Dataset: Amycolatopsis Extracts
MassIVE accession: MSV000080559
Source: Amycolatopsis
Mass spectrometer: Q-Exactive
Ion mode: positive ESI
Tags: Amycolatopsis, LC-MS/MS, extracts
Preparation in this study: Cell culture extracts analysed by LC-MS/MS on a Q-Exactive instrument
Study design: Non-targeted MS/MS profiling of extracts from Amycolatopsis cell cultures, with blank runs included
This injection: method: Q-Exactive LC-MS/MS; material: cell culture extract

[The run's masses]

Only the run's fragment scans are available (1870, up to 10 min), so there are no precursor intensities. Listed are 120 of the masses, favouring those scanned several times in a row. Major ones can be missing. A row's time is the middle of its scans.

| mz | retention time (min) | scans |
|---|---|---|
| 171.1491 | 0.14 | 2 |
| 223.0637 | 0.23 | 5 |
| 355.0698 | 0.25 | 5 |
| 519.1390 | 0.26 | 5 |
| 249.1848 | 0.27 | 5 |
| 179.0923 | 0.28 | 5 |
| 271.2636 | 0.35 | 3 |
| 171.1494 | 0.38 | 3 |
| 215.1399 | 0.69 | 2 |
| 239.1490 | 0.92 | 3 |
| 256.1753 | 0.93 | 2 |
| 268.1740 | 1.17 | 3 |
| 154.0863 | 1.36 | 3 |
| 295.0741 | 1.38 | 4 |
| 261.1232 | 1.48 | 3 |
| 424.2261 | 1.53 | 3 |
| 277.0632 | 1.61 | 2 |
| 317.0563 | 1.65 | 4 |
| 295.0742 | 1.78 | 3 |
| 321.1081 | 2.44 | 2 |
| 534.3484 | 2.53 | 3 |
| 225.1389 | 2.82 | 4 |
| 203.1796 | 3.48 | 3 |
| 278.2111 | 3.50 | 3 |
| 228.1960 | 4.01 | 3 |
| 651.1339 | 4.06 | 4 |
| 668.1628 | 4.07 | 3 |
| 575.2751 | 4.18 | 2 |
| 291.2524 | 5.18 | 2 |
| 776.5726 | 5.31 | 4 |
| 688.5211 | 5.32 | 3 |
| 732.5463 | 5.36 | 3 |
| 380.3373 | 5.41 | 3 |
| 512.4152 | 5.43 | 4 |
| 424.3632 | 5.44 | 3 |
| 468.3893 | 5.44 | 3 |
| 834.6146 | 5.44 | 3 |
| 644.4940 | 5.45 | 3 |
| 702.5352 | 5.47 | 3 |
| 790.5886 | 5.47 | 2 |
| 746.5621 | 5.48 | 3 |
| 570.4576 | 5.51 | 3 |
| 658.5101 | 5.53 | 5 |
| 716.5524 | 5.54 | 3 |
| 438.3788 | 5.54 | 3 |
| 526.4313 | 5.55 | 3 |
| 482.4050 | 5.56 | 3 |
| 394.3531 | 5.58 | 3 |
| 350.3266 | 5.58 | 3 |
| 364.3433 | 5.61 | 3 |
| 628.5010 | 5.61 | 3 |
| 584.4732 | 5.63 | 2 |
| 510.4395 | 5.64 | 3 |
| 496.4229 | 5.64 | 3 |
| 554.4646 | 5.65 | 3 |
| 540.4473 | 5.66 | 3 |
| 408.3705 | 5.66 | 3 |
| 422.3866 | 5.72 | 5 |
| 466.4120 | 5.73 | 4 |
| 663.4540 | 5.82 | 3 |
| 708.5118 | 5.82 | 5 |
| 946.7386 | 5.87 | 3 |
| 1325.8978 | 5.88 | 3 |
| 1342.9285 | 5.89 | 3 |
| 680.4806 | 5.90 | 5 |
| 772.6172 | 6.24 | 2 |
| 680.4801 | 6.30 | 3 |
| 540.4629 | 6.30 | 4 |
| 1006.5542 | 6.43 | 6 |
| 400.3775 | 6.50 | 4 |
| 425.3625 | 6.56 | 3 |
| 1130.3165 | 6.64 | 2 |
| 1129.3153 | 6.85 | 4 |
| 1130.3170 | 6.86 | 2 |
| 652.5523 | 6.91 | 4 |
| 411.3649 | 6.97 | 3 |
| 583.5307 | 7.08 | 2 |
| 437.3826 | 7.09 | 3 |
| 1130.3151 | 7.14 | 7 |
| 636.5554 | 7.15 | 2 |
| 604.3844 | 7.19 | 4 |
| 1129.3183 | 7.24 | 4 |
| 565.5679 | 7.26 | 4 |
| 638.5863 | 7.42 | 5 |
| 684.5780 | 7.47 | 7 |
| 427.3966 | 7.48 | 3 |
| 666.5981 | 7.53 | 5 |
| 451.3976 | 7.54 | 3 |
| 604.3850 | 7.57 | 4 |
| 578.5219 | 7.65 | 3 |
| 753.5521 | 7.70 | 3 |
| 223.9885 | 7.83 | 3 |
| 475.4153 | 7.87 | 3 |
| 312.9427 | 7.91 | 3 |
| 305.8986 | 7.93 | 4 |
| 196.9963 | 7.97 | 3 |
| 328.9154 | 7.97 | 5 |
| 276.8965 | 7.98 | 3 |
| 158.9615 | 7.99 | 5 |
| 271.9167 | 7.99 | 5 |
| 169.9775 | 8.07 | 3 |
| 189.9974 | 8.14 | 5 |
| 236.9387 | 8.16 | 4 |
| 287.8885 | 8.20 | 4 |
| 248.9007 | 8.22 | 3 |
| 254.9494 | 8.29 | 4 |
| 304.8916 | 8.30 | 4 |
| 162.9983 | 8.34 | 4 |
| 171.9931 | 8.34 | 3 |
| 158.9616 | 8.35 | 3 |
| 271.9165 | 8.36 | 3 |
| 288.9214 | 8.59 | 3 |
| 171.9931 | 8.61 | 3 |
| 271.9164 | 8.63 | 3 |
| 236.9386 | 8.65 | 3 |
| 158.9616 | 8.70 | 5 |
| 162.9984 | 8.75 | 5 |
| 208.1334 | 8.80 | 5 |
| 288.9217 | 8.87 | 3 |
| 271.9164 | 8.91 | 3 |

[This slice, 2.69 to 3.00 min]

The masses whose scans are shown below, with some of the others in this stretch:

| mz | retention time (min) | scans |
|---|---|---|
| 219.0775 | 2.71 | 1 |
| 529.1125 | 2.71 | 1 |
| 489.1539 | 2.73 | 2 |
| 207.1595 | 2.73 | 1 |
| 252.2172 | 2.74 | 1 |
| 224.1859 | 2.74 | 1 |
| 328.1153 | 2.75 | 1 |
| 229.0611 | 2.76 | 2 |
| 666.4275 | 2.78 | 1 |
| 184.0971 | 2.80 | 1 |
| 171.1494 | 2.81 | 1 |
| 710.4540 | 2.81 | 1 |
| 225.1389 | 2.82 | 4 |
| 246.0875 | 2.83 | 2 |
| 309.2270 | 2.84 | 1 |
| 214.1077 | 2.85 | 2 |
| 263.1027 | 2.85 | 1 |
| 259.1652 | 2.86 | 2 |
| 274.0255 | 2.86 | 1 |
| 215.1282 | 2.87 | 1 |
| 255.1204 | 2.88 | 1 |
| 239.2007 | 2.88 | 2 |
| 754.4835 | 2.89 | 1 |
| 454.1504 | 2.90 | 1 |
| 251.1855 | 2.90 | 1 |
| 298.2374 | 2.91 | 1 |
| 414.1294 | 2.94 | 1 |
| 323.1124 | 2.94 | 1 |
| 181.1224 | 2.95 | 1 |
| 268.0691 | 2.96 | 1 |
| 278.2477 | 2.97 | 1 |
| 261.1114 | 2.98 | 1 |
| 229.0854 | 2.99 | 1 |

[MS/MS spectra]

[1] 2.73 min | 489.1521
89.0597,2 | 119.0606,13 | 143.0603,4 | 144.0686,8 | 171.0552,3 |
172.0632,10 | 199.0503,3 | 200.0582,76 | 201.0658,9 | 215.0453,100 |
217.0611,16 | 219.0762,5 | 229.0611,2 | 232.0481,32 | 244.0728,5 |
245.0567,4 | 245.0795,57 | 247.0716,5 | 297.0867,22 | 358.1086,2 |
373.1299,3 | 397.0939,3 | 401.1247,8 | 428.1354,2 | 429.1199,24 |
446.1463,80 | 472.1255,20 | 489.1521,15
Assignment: Possibly a dimer of the ion at 245.0795. Neutral losses: NH3 to 472.1255, HNCO to 446.1463. By mass alone: 119.0606 C7H7N2+. Formula candidates: C24H21N6O6+, score 0.18. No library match.

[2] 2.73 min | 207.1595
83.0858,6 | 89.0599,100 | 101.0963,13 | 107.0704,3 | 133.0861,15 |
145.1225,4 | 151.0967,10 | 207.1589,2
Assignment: Composition C10H23O4+; not identified further. (p = 1.00). Class: Organooxygen compounds.
Annotated peaks:
83.0858: C6H11+
89.0599: C4H9O2+
101.0963: C6H13O+
133.0861: C6H13O3+
151.0967: C6H15O4+
207.1589: precursor

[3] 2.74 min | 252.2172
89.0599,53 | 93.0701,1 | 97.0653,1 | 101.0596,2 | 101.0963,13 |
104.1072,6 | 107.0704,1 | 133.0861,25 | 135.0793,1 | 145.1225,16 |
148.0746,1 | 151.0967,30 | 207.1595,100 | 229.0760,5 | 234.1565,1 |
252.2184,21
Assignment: Ion C12H30NO4+, likely [M+NH4]+ of C12H26O4; structure open. (p = 0.96). Class: Organooxygen compounds.
Annotated peaks:
89.0599: C4H9O2+
101.0963: C6H13O+
133.0861: C6H13O3+
151.0967: C6H15O4+
207.1595: C10H23O4+
252.2184: precursor

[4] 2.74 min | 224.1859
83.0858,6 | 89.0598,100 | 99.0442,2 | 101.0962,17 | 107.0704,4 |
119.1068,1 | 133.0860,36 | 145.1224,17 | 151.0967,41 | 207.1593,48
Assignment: Best structure, with high confidence: Triethylene glycol monobutyl ether, CCCCOCCOCCOCCO (C10H22O4, [M+NH4]+). (p = 0.96). Class: Organooxygen compounds.
Annotated peaks:
83.0858: C6H11+
89.0598: C4H9O2+
101.0962: C6H13O+
145.1224: C8H17O2+
151.0967: C6H15O4+
207.1593: C10H23O4+
Chance of each structure for C10H22O4 [M+NH4]+:
Triethylene glycol monobutyl ether, CCCCOCCOCCOCCO, p=0.96
not listed, p=0.04

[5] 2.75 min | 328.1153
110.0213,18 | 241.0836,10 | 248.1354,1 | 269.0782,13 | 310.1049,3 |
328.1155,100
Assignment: Ion formula probably C16H19NNaO5+. This ion alone may not settle the call. (p = 0.58).
Annotated peaks:
110.0213: C3H5NNaO2+
241.0836: C13H14NaO3+
269.0782: C14H14NaO4+
310.1049: C16H17NNaO4+
328.1155: precursor

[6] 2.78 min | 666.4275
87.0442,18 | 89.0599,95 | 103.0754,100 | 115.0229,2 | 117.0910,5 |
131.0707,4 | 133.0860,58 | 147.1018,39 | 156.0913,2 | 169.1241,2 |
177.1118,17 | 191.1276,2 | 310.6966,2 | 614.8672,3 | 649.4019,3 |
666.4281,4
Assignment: Likely COCCOCCOCCOCCOCCOCCOCCOCCOCCOCCOCCOCCOCCOCCO (C29H60O15, [M+NH4]+). (p = 0.71). Class: Organooxygen compounds.
Annotated peaks:
87.0442: C4H7O2+
89.0599: C4H9O2+
103.0754: C5H11O2+
117.0910: C6H13O2+
131.0707: C6H11O3+
133.0860: C6H13O3+
147.1018: C7H15O3+
177.1118: C8H17O4+
666.4281: precursor
Chance of each structure for C29H60O15 [M+NH4]+:
COCCOCCOCCOCCOCCOCCOCCOCCOCCOCCOCCOCCOCCOCCO, p=0.71
not listed, p=0.29

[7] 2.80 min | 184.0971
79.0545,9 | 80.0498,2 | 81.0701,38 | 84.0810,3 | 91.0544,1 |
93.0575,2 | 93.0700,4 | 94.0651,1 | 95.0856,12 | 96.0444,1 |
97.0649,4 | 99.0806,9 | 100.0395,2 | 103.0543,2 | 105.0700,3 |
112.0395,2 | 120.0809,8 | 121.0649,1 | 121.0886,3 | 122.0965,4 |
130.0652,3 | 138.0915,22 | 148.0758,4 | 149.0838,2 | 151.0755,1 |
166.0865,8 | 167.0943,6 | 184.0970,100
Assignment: Ion C9H14NO3+, likely [M+H]+ of C9H13NO3; structure open. (p = 0.95).
Annotated peaks:
79.0545: C6H7+
80.0498: C5H6N+
81.0701: C6H9+
84.0810: C5H10N+
93.0700: C7H9+
95.0856: C7H11+
97.0649: C6H9O+
99.0806: C6H11O+
100.0395: C4H6NO2+
103.0543: C8H7+
105.0700: C8H9+
112.0395: C5H6NO2+
120.0809: C8H10N+
122.0965: C8H12N+
130.0652: C9H8N+
138.0915: C8H12NO+
148.0758: C9H10NO+
166.0865: C9H12NO2+
167.0943: C9H13NO2+•
184.0970: precursor
Chance of each structure for C9H13NO3 [M+H]+:
3-hydroxyimino-1-oxaspiro[4.5]decan-2-one, O=C1OC2(CCCCC2)CC1=NO, p=0.28
4-hydroxyimino-1-oxaspiro[4.5]decan-2-one, O=C1CC(=NO)C2(CCCCC2)O1, p=0.11
CC1(C)CC2(CC(C(=O)O)=NO2)C1, p=0.08
8-methyl-1-oxa-2-azaspiro[4.4]non-2-ene-3-carboxylic acid, CC1CCC2(CC(C(=O)O)=NO2)C1, p=0.07
1-oxa-2-azaspiro[4.5]dec-2-ene-3-carboxylic acid, O=C(O)C1=NOC2(CCCCC2)C1, p=0.04
not listed, p=0.42

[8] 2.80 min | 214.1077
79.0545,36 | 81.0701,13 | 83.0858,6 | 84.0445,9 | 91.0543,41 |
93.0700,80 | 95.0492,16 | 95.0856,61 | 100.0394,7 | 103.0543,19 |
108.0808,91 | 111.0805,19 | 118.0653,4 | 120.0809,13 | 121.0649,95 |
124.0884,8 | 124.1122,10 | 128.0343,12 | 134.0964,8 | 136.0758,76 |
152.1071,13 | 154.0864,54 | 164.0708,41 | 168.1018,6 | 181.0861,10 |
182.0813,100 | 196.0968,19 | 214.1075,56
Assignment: Composition C10H16NO4+; not identified further. (p = 1.00).
Annotated peaks:
79.0545: C6H7+
81.0701: C6H9+
83.0858: C6H11+
84.0445: C4H6NO+
91.0543: C7H7+
93.0700: C7H9+
95.0492: C6H7O+
95.0856: C7H11+
100.0394: C4H6NO2+
103.0543: C8H7+
108.0808: C7H10N+
111.0805: C7H11O+
118.0653: C8H8N+
120.0809: C8H10N+
121.0649: C8H9O+
124.1122: C8H14N+
128.0343: C5H6NO3+
134.0964: C9H12N+
136.0758: C8H10NO+
152.1071: C9H14NO+
154.0864: C8H12NO2+
164.0708: C9H10NO2+
168.1018: C9H14NO2+
182.0813: C9H12NO3+
196.0968: C10H14NO3+
214.1075: precursor

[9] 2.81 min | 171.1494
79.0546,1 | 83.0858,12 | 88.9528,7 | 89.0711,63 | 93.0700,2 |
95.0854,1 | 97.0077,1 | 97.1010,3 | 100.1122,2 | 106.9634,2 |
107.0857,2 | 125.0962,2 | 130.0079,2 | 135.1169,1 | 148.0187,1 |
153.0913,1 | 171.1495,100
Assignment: Ion C9H19N2O+, likely [M+H]+ of C9H18N2O; structure open. (p = 0.93).
Annotated peaks:
83.0858: C6H11+
89.0711: C3H9N2O+
171.1495: precursor
Chance of each structure for C9H18N2O [M+H]+:
2-amino-N-cyclohexylpropanamide, CC(N)C(=O)NC1CCCCC1, p=0.08
2-(methylamino)-N-(1-methylcyclopentyl)acetamide, CNCC(=O)NC1(C)CCCC1, p=0.04
1-Cyclohexyl-3-ethylurea, CCNC(=O)NC1CCCCC1, p=0.04
not listed, p=0.84

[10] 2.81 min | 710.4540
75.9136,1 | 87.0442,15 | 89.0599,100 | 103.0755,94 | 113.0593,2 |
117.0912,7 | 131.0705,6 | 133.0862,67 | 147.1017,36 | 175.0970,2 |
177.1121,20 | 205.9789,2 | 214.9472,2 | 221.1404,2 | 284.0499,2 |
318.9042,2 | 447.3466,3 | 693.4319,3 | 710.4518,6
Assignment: Tentatively COCCOCCOCCOCCOCCOCCOCCOCCOCCOCCOCCOCCOCCOCCOCCO (C31H64O16, [M+NH4]+). (p = 0.62). Class: Organooxygen compounds.
Annotated peaks:
87.0442: C4H7O2+
89.0599: C4H9O2+
103.0755: C5H11O2+
117.0912: C6H13O2+
131.0705: C6H11O3+
133.0862: C6H13O3+
147.1017: C7H15O3+
177.1121: C8H17O4+
710.4518: precursor
Chance of each structure for C31H64O16 [M+NH4]+:
COCCOCCOCCOCCOCCOCCOCCOCCOCCOCCOCCOCCOCCOCCOCCO, p=0.62
not listed, p=0.38

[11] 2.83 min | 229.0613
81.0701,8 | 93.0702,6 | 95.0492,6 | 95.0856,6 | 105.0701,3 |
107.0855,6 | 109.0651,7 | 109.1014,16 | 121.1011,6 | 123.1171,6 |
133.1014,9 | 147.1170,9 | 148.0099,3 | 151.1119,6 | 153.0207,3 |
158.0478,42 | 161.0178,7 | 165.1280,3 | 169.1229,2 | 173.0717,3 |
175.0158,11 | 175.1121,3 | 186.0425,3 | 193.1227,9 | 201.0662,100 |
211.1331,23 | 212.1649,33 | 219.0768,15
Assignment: Ion formula probably C12H9N2O3+. A better scan would help confirm this. (p = 0.84).
Annotated peaks:
158.0478: C9H6N2O+•
201.0662: C11H9N2O2+

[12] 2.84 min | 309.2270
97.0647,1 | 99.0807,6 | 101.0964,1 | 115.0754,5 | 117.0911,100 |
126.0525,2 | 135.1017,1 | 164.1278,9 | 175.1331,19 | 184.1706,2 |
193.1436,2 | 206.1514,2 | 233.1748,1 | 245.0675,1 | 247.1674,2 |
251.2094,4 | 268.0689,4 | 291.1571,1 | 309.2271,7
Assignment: Ion C15H33O6+, likely [M+H]+ of C15H32O6; structure open. (p = 0.98). Class: Organooxygen compounds.
Annotated peaks:
99.0807: C6H11O+
115.0754: C6H11O2+
117.0911: C6H13O2+
175.1331: C9H19O3+
309.2271: precursor
Chance of each structure for C15H32O6 [M+H]+:
PPG (5), CC(O)COC(C)COC(C)COC(C)COC(C)CO, p=0.20
OCCCOCCCOCCCOCCCOCCCO, p=0.10
CC(O)COCC(C)OC(C)COCC(C)OC(C)CO, p=0.08
CC(O)COC(C)COCC(C)OCC(C)OCC(C)O, p=0.05
CC(O)COCC(C)OCC(C)OCC(C)OCC(C)O (in silico), p=0.03
not listed, p=0.54

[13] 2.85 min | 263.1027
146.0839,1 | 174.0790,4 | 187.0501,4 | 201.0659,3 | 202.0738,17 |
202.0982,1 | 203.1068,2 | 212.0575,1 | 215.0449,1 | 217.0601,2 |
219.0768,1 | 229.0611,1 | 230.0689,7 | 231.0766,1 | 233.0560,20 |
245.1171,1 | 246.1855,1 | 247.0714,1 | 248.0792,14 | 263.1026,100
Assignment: Ion C13H15N2O4+, likely [M+H]+ of C13H14N2O4; structure open. (p = 0.99).
Annotated peaks:
174.0790: C10H10N2O+•
187.0501: C10H7N2O2+
201.0659: C11H9N2O2+
202.0738: C11H10N2O2+•
215.0449: C11H7N2O3+
217.0601: C11H9N2O3+
230.0689: C12H10N2O3+•
233.0560: C11H9N2O4+
247.0714: C12H11N2O4+
248.0792: C12H12N2O4+•
263.1026: precursor
Chance of each structure for C13H14N2O4 [M+H]+:
3-(2,3,4-trimethoxyphenyl)-1H-pyrazin-2-one, COc1ccc(-c2ncc[nH]c2=O)c(OC)c1OC, p=0.10
3-(2,3,4-trimethoxyphenyl)-1H-pyridazin-6-one, COc1ccc(-c2ccc(=O)[nH]n2)c(OC)c1OC, p=0.07
3-(3,4,5-trimethoxyphenyl)-1H-pyrazin-2-one, COc1cc(-c2ncc[nH]c2=O)cc(OC)c1OC, p=0.05
6-(2,3,4-trimethoxyphenyl)-1H-pyrimidin-2-one, COc1ccc(-c2ccnc(=O)[nH]2)c(OC)c1OC, p=0.03
not listed, p=0.75

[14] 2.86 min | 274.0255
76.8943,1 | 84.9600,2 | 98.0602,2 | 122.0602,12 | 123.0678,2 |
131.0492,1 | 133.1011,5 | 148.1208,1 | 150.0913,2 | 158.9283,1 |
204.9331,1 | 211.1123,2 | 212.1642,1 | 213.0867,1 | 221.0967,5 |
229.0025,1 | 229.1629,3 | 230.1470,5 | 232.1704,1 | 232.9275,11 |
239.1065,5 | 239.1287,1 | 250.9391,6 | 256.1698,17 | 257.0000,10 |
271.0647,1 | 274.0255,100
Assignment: Neutral losses: NH3 to 257.0000. Formula: undetermined. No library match.

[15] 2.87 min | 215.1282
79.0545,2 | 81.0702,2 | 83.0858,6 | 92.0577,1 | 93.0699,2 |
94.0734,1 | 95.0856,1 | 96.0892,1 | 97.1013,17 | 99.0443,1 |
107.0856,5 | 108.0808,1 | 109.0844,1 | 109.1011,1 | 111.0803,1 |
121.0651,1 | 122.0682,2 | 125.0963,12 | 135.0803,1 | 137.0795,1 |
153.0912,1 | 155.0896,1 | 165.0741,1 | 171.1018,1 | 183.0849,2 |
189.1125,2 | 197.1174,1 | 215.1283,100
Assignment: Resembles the [M+H]+ spectrum of Azelaic acid (O=C(O)CCCCCCCC(=O)O, m/z 189.1121); the precursor differs by +C2H2. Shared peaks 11, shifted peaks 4. Formula C11H18O4, [M+H]+. The scaffold is a hypothesis.
Annotated peaks:
79.0545: C6H7+
81.0702: C6H9+
83.0858: C6H11+
93.0699: C7H9+
95.0856: C7H11+
97.1013: C7H13+
99.0443: C5H7O2+
107.0856: C8H11+
109.1011: C8H13+
111.0803: C7H11O+
125.0963: C8H13O+
135.0803: C9H11O+
153.0912: C9H13O2+
171.1018: C9H15O3+
189.1125: C9H17O4+
197.1174: C11H17O3+
215.1283: precursor

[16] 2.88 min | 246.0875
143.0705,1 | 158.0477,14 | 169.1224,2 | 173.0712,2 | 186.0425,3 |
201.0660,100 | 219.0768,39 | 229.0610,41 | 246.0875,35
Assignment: Putatively Dipyrimicin B (C12H11N3O3, [M+H]+): COc1cc(C(N)=O)nc(-c2ccccn2)c1O. Class: Pyridines and derivatives.
Annotated peaks:
158.0477: C9H6N2O+•
173.0712: C10H9N2O+
201.0660: C11H9N2O2+
219.0768: C11H11N2O3+
229.0610: C12H9N2O3+
246.0875: precursor

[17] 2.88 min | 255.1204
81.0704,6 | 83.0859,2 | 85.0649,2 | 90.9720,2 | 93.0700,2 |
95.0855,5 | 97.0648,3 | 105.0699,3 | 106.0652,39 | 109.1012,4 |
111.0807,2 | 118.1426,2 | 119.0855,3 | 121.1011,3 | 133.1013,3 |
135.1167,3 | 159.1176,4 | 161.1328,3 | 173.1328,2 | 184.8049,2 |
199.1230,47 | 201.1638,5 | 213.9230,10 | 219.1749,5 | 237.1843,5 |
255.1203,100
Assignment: Composition C11H20NaO5+; not identified further. This ion alone may not settle the call.

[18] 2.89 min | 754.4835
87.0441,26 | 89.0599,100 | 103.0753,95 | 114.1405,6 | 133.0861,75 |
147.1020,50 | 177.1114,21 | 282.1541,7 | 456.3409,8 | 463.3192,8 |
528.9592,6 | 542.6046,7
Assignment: Ion C33H72NO17+, likely [M+NH4]+ of C33H68O17; structure open. (p = 0.93). Class: Organooxygen compounds.
Annotated peaks:
87.0441: C4H7O2+
89.0599: C4H9O2+
103.0753: C5H11O2+
133.0861: C6H13O3+
147.1020: C7H15O3+
177.1114: C8H17O4+
282.1541: C11H24NO7+
Chance of each structure for C33H68O17 [M+NH4]+:
COCCOCCOCCOCCOCCOCCOCCOCCOCCOCCOCCOCCOCCOCCOCCOCCO, p=0.48
not listed, p=0.52

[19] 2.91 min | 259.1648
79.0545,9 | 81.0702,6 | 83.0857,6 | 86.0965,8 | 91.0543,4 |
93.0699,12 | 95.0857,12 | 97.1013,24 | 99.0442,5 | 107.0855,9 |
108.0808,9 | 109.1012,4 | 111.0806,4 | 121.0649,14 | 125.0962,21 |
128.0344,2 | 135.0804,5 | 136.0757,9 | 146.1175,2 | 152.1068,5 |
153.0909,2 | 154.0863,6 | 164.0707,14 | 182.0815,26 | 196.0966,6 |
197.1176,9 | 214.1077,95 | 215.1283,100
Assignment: Ion formula probably C12H23N2O4+. (p = 0.65).
Annotated peaks:
79.0545: C6H7+
81.0702: C6H9+
83.0857: C6H11+
86.0965: C5H12N+
93.0699: C7H9+
95.0857: C7H11+
97.1013: C7H13+
99.0442: C5H7O2+
107.0855: C8H11+
108.0808: C7H10N+
121.0649: C8H9O+
125.0962: C8H13O+
135.0804: C9H11O+
136.0757: C8H10NO+
152.1068: C9H14NO+
154.0863: C8H12NO2+
164.0707: C9H10NO2+
182.0815: C9H12NO3+
196.0966: C10H14NO3+
197.1176: C11H17O3+
214.1077: C10H16NO4+
215.1283: C11H19O4+

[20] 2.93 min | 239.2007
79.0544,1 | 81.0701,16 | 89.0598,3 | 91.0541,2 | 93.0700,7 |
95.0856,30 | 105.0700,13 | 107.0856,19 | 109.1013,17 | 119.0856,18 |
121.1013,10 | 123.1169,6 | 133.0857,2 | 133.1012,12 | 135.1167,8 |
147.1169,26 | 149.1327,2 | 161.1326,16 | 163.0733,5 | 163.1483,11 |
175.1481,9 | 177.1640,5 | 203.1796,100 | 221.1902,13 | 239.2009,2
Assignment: Ion C15H27O2+, likely [M+H]+ of C15H26O2; structure open. (p = 0.98).
Annotated peaks:
81.0701: C6H9+
93.0700: C7H9+
95.0856: C7H11+
105.0700: C8H9+
107.0856: C8H11+
109.1013: C8H13+
119.0856: C9H11+
121.1013: C9H13+
123.1169: C9H15+
135.1167: C10H15+
161.1326: C12H17+
163.1483: C12H19+
175.1481: C13H19+
177.1640: C13H21+
203.1796: C15H23+
221.1902: C15H25O+
239.2009: precursor

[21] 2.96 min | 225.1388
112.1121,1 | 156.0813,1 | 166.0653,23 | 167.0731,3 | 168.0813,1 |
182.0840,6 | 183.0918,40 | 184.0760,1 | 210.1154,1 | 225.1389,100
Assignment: Ion C15H17N2+, likely [M+H]+ of C15H16N2; structure open. (p = 0.99).
Annotated peaks:
166.0653: C12H8N+
182.0840: C12H10N2+•
183.0918: C12H11N2+
225.1389: precursor

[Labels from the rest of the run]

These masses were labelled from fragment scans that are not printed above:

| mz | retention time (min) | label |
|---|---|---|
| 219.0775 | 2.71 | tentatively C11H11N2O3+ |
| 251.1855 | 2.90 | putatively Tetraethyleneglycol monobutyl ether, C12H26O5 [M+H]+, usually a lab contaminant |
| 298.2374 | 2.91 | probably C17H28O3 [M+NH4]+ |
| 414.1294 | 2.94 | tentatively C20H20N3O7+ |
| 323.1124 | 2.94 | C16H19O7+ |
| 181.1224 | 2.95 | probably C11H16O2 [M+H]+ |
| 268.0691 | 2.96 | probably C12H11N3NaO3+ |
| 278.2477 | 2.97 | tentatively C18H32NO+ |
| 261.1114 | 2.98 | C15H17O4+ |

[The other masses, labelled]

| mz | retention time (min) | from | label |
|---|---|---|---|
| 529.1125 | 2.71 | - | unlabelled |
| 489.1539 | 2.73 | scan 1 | unlabelled |
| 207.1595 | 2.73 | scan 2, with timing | probably [M+H]+ of the molecule that gives 224.1859 (Triethylene glycol monobutyl ether), usually a lab contaminant |
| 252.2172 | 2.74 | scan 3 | probably C12H26O4 [M+NH4]+ |
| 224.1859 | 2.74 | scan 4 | Triethylene glycol monobutyl ether, C10H22O4 [M+NH4]+, usually a lab contaminant |
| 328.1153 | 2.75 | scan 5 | tentatively C16H19NNaO5+ |
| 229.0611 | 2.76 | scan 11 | tentatively C12H9N2O3+ |
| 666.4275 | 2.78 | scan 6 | likely COCCOCCOCCOCCOCCOCCOCCOCCOCCOCCOCCOCCOCCOCCO, C29H60O15 [M+NH4]+, usually a lab contaminant |
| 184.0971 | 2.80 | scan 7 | probably C9H13NO3 [M+H]+ |
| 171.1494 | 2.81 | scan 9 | probably C9H18N2O [M+H]+ |
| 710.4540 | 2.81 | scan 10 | tentatively COCCOCCOCCOCCOCCOCCOCCOCCOCCOCCOCCOCCOCCOCCOCCO, C31H64O16 [M+NH4]+, usually a lab contaminant |
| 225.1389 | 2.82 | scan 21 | probably C15H16N2 [M+H]+ |
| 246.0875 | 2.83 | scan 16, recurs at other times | putatively Dipyrimicin B, C12H11N3O3 [M+H]+ (perhaps background, or a peak's tail) |
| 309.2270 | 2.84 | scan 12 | probably C15H32O6 [M+H]+ |
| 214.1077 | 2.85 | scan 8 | C10H16NO4+ |
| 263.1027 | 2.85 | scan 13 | probably C13H14N2O4 [M+H]+ |
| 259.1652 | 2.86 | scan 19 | tentatively C12H23N2O4+ |
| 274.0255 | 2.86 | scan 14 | unlabelled |
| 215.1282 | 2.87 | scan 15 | probably C11H18O4 [M+H]+ |
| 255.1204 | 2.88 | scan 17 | probably C11H20NaO5+ |
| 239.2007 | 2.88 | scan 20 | probably C15H26O2 [M+H]+ |
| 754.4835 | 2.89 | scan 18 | probably C33H68O17 [M+NH4]+, in a PEG-type series, so probably a contaminant |
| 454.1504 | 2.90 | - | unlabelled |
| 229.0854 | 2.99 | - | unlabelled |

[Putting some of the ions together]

- At 2.74 min, 2 masses probably come from one molecule, Triethylene glycol monobutyl ether (C10H22O4), usually a lab contaminant: 224.1859 [M+NH4]+ and 207.1595 [M+H]+.